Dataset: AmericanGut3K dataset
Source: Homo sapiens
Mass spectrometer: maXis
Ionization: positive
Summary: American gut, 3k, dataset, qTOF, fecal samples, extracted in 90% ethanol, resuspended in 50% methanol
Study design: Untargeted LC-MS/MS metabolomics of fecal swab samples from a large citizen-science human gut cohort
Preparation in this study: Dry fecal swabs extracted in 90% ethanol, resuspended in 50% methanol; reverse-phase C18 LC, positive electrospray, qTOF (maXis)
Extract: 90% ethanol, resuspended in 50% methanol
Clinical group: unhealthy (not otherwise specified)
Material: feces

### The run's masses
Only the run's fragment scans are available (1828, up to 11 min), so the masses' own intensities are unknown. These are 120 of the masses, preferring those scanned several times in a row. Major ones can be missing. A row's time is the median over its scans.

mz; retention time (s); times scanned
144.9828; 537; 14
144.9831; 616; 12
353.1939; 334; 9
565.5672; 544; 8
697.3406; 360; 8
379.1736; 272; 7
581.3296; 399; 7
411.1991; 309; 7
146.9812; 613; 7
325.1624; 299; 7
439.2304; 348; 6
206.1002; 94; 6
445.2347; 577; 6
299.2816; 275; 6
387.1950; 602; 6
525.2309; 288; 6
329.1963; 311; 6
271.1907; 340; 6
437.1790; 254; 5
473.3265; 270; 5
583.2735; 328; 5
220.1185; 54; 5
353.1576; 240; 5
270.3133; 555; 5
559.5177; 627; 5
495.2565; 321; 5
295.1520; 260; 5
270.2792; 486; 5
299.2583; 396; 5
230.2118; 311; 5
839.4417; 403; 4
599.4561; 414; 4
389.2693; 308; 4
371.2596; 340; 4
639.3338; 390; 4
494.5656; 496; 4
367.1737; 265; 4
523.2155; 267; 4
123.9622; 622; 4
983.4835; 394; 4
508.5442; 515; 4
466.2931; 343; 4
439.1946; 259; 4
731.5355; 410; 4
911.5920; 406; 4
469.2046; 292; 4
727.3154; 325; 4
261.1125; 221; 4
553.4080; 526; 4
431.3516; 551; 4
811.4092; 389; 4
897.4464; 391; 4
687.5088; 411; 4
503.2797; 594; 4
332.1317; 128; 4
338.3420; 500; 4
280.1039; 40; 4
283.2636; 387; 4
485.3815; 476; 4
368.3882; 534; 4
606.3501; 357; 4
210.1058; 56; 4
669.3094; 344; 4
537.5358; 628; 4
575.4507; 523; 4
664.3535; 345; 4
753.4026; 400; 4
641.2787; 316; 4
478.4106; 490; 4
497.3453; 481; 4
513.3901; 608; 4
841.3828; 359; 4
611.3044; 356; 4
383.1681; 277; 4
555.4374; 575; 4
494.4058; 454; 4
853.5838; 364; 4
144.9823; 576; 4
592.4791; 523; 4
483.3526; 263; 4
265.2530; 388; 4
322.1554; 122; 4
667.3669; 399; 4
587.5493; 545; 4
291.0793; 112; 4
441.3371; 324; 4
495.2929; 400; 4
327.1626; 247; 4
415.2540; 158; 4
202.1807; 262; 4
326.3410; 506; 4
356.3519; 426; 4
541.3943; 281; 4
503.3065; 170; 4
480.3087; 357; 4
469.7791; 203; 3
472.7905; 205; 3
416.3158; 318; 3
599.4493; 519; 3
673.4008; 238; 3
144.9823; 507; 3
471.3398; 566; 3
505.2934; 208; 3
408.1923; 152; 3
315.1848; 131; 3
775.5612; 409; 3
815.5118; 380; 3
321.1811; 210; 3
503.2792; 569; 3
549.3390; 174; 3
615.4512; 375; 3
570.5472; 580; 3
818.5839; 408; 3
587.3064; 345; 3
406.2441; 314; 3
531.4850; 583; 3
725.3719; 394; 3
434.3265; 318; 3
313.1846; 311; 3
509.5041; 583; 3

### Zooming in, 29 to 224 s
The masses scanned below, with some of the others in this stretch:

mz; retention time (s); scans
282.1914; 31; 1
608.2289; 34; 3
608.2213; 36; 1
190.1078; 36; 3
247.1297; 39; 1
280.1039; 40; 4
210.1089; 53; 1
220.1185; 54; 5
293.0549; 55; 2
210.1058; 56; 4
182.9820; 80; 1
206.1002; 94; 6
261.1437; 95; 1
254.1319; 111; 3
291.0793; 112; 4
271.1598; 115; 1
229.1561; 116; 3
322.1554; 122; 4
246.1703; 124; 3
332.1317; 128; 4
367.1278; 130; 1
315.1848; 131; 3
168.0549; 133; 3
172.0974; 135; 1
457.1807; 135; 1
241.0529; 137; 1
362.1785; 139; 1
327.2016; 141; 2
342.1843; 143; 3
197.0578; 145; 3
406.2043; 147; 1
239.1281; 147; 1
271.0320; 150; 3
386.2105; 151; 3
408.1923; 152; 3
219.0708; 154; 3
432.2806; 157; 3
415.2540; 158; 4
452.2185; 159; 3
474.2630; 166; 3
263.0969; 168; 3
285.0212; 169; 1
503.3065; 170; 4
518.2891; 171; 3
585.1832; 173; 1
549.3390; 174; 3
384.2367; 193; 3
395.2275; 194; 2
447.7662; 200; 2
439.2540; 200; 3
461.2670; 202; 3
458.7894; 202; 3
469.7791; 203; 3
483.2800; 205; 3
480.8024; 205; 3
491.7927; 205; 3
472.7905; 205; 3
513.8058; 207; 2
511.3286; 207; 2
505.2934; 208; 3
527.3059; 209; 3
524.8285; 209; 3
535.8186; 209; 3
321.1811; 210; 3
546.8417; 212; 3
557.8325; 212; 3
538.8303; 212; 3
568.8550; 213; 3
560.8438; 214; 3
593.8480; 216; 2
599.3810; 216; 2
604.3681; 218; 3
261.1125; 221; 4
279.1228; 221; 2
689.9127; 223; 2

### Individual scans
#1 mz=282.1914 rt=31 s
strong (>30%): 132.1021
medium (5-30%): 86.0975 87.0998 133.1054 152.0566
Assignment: Ion C12H28NO6+, likely [M+H]+ of C12H27NO6; structure open. This scan alone may not settle the call.
Candidates for C12H27NO6 [M+H]+, with the chance of each: OCCOCCOCCOCCN(CCO)CCO: 12%; OCCOCCNCCOCCOCCOCCO: 4%; something else: 84%
Fragment ions: 132.1021 C6H14NO2+ loss of C6H14O4

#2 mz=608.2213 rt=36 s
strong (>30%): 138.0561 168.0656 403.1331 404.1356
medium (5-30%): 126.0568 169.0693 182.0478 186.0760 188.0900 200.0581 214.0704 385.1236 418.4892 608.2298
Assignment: Tentative composition C25H38NO16+. This scan alone may not settle the call.

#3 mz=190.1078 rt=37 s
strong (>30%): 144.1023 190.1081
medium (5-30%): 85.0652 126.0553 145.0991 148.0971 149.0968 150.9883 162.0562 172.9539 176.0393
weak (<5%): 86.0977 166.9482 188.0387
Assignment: Ion formula C8H16NO4+; adduct and structure open.
Fragment ions: 190.1081 precursor; 148.0971 C6H14NO3+ loss of C2H2O; 144.1023 C7H14NO2+ loss of CH2O2; 126.0553 C6H8NO2+; 85.0652 C5H9O+ loss of C3H7NO3

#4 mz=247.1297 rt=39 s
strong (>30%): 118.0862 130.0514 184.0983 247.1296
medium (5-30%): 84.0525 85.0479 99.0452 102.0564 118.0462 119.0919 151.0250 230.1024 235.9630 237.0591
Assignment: Ion formula C10H19N2O5+; adduct and structure open. This scan alone may not settle the call.

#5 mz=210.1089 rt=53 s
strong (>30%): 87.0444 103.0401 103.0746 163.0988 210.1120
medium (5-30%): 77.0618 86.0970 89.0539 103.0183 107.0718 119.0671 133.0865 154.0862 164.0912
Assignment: Low-mass fragments fit 87.0444 C4H7O2+, 86.0970 C5H12N+.

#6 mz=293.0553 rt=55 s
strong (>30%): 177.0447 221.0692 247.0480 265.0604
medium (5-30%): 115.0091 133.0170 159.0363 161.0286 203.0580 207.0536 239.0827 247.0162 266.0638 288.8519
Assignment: Reads as metal adduct ion.

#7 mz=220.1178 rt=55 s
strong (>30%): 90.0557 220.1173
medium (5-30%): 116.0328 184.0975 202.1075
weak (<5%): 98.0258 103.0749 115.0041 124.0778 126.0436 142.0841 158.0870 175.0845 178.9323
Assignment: Tentatively pantothenic acid, CC(C)(CO)C(O)C(=O)NCCC(=O)O (C9H17NO5, [M+H]+). This scan alone may not settle the call.
Candidates for C9H17NO5 [M+H]+, with the chance of each: pantothenic acid, CC(C)(CO)C(O)C(=O)NCCC(=O)O: 53%; something else: 47%
Fragment ions: 220.1173 precursor; 202.1075 C9H16NO4+ loss of H2O; 184.0975 C9H14NO3+ loss of 2 H2O; 103.0749 C5H11O2+ loss of C4H7NO3; 90.0557 C3H8NO2+ loss of C6H10O3

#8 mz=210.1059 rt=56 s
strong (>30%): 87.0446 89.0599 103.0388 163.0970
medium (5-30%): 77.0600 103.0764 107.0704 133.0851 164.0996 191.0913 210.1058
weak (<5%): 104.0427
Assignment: Not annotated.

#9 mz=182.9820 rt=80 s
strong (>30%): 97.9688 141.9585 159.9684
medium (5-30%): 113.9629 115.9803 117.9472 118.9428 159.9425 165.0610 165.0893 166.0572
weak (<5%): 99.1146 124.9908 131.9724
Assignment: Reads as inorganic or metal-containing ion.

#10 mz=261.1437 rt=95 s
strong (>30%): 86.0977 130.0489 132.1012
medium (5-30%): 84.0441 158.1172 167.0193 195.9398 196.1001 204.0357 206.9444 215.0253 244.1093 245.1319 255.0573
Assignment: Neutral losses: C5H7NO3 to 132.1012. Low-mass fragments fit 130.0489 C5H8NO3+, 84.0441 C4H6NO+. Commonly read as 84.0441 (glutamate or glutamine fragment), though other structures fit.

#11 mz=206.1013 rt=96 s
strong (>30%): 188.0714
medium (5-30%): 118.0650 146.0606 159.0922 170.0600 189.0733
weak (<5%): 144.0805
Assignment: Tentatively Tryptophan, NC(Cc1c[nH]c2ccccc12)C(=O)O (C11H12N2O2, [M+H]+). What was isolated is the M+1 isotope of that ion.

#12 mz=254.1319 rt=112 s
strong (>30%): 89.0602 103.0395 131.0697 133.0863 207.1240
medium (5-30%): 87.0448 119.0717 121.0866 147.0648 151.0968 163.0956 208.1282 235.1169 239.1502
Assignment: No annotation.

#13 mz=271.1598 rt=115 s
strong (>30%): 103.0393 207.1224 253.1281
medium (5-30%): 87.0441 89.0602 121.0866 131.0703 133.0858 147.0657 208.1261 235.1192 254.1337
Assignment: Low-mass fragments fit 121.0866 C5H13O3+.

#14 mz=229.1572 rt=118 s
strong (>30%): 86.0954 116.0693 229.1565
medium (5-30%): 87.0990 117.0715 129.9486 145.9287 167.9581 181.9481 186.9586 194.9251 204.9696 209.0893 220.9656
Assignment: No confident match or formula.

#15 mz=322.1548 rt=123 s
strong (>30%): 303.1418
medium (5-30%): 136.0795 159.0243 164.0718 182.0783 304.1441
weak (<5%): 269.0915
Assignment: Tentative composition C19H20N3O2+. This scan alone may not settle the call.

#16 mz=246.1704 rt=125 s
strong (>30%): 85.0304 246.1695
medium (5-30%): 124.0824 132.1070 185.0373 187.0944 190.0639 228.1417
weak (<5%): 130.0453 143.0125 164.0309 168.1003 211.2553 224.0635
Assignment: Ion formula C12H24NO4+; adduct and structure open.

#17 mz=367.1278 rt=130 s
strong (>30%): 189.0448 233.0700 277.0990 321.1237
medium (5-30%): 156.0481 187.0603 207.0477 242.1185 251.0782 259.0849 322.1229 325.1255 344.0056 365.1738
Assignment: Ion C20H19N2O5+, likely [M+H]+ of C20H18N2O5; structure open. This scan alone may not settle the call.
Fragment ions: 321.1237 C19H17N2O3+ loss of CH2O2; 259.0849 C17H11N2O+ loss of C3H8O4; 251.0782 C12H13NO5+•; 242.1185 C15H16NO2+ loss of C5H3NO3; 233.0700 C15H9N2O+ loss of C5H10O4; 187.0603 C8H11O5+ loss of C12H8N2

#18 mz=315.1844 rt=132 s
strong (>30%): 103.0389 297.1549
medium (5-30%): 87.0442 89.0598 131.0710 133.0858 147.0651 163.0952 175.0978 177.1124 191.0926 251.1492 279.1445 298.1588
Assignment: Likely magnesium adduct ion: MgC15H31O3S+.

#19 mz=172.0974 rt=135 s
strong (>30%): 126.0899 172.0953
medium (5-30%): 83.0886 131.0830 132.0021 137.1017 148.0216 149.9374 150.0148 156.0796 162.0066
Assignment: Tentative composition C8H14NO3+.

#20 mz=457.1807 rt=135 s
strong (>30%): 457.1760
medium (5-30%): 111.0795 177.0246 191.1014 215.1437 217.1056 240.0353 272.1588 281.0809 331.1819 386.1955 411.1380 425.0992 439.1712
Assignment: Neutral losses: H2O to 439.1712, C2H6O to 411.1380.

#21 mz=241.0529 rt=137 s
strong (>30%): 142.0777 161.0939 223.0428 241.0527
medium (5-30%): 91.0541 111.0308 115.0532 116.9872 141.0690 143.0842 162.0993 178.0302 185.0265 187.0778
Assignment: Tentative composition C11H13O4S+.
Fragment ions: 241.0527 precursor; 223.0428 C11H11O3S+ loss of H2O; 185.0265 C8H9O3S+ loss of C3H4O; 143.0842 C11H11+ loss of H2O4S; 142.0777 C11H10+•; 141.0690 C11H9+; 115.0532 C9H7+ loss of C2H6O4S; 91.0541 C7H7+ loss of C4H6O4S

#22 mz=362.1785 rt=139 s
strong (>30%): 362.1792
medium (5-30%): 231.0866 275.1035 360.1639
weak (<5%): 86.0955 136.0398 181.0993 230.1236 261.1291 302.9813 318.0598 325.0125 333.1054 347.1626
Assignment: Low-mass fragments fit 86.0955 C5H12N+. Commonly read as 86.0955 (leucine or isoleucine immonium), though other structures fit.

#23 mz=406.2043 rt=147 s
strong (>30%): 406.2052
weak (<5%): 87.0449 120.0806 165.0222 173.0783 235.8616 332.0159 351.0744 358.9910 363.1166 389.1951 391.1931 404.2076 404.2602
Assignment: Low-mass fragments fit 120.0806 C8H10N+, 87.0449 C4H7O2+. Commonly read as 120.0806 (phenylalanine immonium), though other structures fit.

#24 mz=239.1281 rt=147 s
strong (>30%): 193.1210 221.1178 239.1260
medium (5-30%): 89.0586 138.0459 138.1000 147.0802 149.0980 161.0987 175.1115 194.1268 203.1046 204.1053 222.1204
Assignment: Ion C13H19O4+, likely [M+H]+ of C13H18O4; structure open.
Fragment ions: 239.1260 precursor; 221.1178 C13H17O3+ loss of H2O; 193.1210 C12H17O2+ loss of CH2O2; 175.1115 C12H15O+ loss of CH2O2 + H2O; 147.0802 C10H11O+ loss of C3H8O3; 89.0586 C4H9O2+ loss of C9H10O2

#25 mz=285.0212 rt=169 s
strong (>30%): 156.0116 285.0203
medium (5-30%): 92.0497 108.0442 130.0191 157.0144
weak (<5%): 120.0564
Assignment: Ion formula C10H10ClN4O2S+; adduct and structure open.
Fragment ions: 285.0203 precursor; 156.0116 C6H6NO2S+ loss of C4H4ClN3; 108.0442 C6H6NO+ loss of C4H4ClN3OS; 92.0497 C6H6N+ loss of C4H4ClN3O2S

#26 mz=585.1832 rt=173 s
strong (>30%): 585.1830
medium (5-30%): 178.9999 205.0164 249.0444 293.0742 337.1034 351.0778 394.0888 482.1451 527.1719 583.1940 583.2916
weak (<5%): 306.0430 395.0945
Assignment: Unknown.

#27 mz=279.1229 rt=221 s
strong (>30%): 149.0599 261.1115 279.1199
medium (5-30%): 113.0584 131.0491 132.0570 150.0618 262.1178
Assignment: Ion C15H19O5+, likely [M+H]+ of C15H18O5; structure open.
Candidates for C15H18O5 [M+H]+, with the chance of each: CC(CC(=O)CC(C)c1ccc(C(=O)O)cc1)C(=O)O (in silico): 15%; something else: 85%
Fragment ions: 279.1199 precursor; 261.1115 C15H17O4+ loss of H2O; 149.0599 C9H9O2+ loss of C6H10O3; 131.0491 C9H7O+ loss of C6H12O4; 113.0584 C6H9O2+ loss of C9H10O3

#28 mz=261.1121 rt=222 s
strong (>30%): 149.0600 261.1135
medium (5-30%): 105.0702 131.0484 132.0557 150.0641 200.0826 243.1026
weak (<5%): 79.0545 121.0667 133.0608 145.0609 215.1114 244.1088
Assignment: Elutes with scan 27, and together they fit one molecule, C15H18O5, as [M+H]+ there and [M+H-H2O]+ here. The ion is then C15H17O4+.
Fragment ions: 261.1135 precursor; 243.1026 C15H15O3+ loss of H2O; 200.0826 C13H12O2+•; 149.0600 C9H9O2+ loss of C6H8O2; 132.0557 C9H8O+•; 131.0484 C9H7O+ loss of C6H10O3; 105.0702 C8H9+ loss of C7H8O4; 79.0545 C6H7+ loss of C9H10O4

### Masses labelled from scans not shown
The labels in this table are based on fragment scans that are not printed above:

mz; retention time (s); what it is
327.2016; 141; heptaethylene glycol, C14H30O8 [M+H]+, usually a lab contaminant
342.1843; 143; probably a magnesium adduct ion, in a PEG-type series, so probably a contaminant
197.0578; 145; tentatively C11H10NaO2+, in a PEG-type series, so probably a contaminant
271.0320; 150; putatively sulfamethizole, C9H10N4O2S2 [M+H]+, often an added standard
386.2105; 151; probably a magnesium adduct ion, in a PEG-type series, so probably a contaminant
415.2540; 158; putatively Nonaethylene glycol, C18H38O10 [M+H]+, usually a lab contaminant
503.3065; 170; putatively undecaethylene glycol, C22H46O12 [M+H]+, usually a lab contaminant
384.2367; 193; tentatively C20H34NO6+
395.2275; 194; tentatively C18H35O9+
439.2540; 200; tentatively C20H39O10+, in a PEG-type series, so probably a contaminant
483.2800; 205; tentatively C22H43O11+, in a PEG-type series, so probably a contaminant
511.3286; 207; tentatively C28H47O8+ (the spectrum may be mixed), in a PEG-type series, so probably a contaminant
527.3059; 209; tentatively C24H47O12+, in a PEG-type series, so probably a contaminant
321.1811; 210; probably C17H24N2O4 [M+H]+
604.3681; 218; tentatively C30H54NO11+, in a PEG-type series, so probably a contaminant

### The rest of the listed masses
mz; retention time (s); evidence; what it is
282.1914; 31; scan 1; probably C12H27NO6 [M+H]+
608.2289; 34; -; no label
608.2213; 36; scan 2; tentatively C25H38NO16+
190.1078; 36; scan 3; C8H16NO4+
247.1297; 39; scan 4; probably C10H19N2O5+
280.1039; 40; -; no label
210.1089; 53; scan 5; no label
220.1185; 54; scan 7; tentatively pantothenic acid, C9H17NO5 [M+H]+
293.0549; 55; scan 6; probably a metal adduct ion
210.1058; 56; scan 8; no label
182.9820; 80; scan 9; probably an inorganic or metal-containing ion
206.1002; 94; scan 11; perhaps an isotope peak of C11H13N2O2+
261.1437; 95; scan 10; no label
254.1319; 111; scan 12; no label
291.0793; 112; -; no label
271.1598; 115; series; probably a PEG-type polymer or detergent, one of a series with steps of C2H4O
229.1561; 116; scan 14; no label
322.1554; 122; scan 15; tentatively C19H20N3O2+
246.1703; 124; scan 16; probably C12H24NO4+
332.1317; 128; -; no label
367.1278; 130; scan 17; probably C20H18N2O5 [M+H]+
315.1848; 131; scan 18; probably a magnesium adduct ion, in a PEG-type series, so probably a contaminant
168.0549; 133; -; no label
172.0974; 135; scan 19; tentatively C8H14NO3+
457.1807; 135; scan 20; no label
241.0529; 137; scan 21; tentatively C11H13O4S+
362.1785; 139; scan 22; no label
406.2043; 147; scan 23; no label
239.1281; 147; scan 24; probably C13H18O4 [M+H]+
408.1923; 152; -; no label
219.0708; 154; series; probably a PEG-type polymer or detergent, one of a series with steps of C2H4O
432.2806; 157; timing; probably [M+NH4]+ of the molecule that gives 415.2540 (putatively Nonaethylene glycol), usually a lab contaminant
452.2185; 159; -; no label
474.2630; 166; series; probably a PEG-type polymer or detergent, one of a series with steps of C2H4O
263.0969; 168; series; probably a PEG-type polymer or detergent, one of a series with steps of C2H4O
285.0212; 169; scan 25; C10H10ClN4O2S+
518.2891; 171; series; probably a PEG-type polymer or detergent, one of a series with steps of C2H4O
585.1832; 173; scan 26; no label
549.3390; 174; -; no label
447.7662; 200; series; probably a PEG-type polymer or detergent, one of a series with steps of C2H4O
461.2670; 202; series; probably a PEG-type polymer or detergent, one of a series with steps of C2H4O
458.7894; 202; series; probably a PEG-type polymer or detergent, one of a series with steps of C2H4O
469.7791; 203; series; probably a PEG-type polymer or detergent, one of a series with steps of C2H4O
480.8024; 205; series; probably a PEG-type polymer or detergent, one of a series with steps of C2H4O
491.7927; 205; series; probably a PEG-type polymer or detergent, one of a series with steps of C2H4O
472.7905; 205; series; probably a PEG-type polymer or detergent, one of a series with steps of C2H4O
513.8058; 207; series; probably a PEG-type polymer or detergent, one of a series with steps of C2H4O
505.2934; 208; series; probably a PEG-type polymer or detergent, one of a series with steps of C2H4O
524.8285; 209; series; probably a PEG-type polymer or detergent, one of a series with steps of C2H4O
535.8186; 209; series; probably a PEG-type polymer or detergent, one of a series with steps of C2H4O
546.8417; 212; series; probably a PEG-type polymer or detergent, one of a series with steps of C2H4O
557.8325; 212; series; probably a PEG-type polymer or detergent, one of a series with steps of C2H4O
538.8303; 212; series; probably a PEG-type polymer or detergent, one of a series with steps of C2H4O
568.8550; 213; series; probably a PEG-type polymer or detergent, one of a series with steps of C2H4O
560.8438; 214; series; probably a PEG-type polymer or detergent, one of a series with steps of C2H4O
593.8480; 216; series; probably a PEG-type polymer or detergent, one of a series with steps of C2H4O
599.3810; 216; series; probably a PEG-type polymer or detergent, one of a series with steps of C2H4O
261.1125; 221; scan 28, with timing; probably [M+H-H2O]+ of the molecule that gives 279.1228 (C15H18O5)
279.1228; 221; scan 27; probably C15H18O5 [M+H]+
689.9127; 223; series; probably a PEG-type polymer or detergent, one of a series with steps of C2H4O

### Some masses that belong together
- At 158 s, 2 masses probably come from one molecule, putatively Nonaethylene glycol (C18H38O10), usually a lab contaminant: 415.2540 [M+H]+ and 432.2806 [M+NH4]+.
- At 221 s, 2 masses probably come from one molecule, C15H18O5: 279.1228 [M+H]+ and 261.1125 [M+H-H2O]+.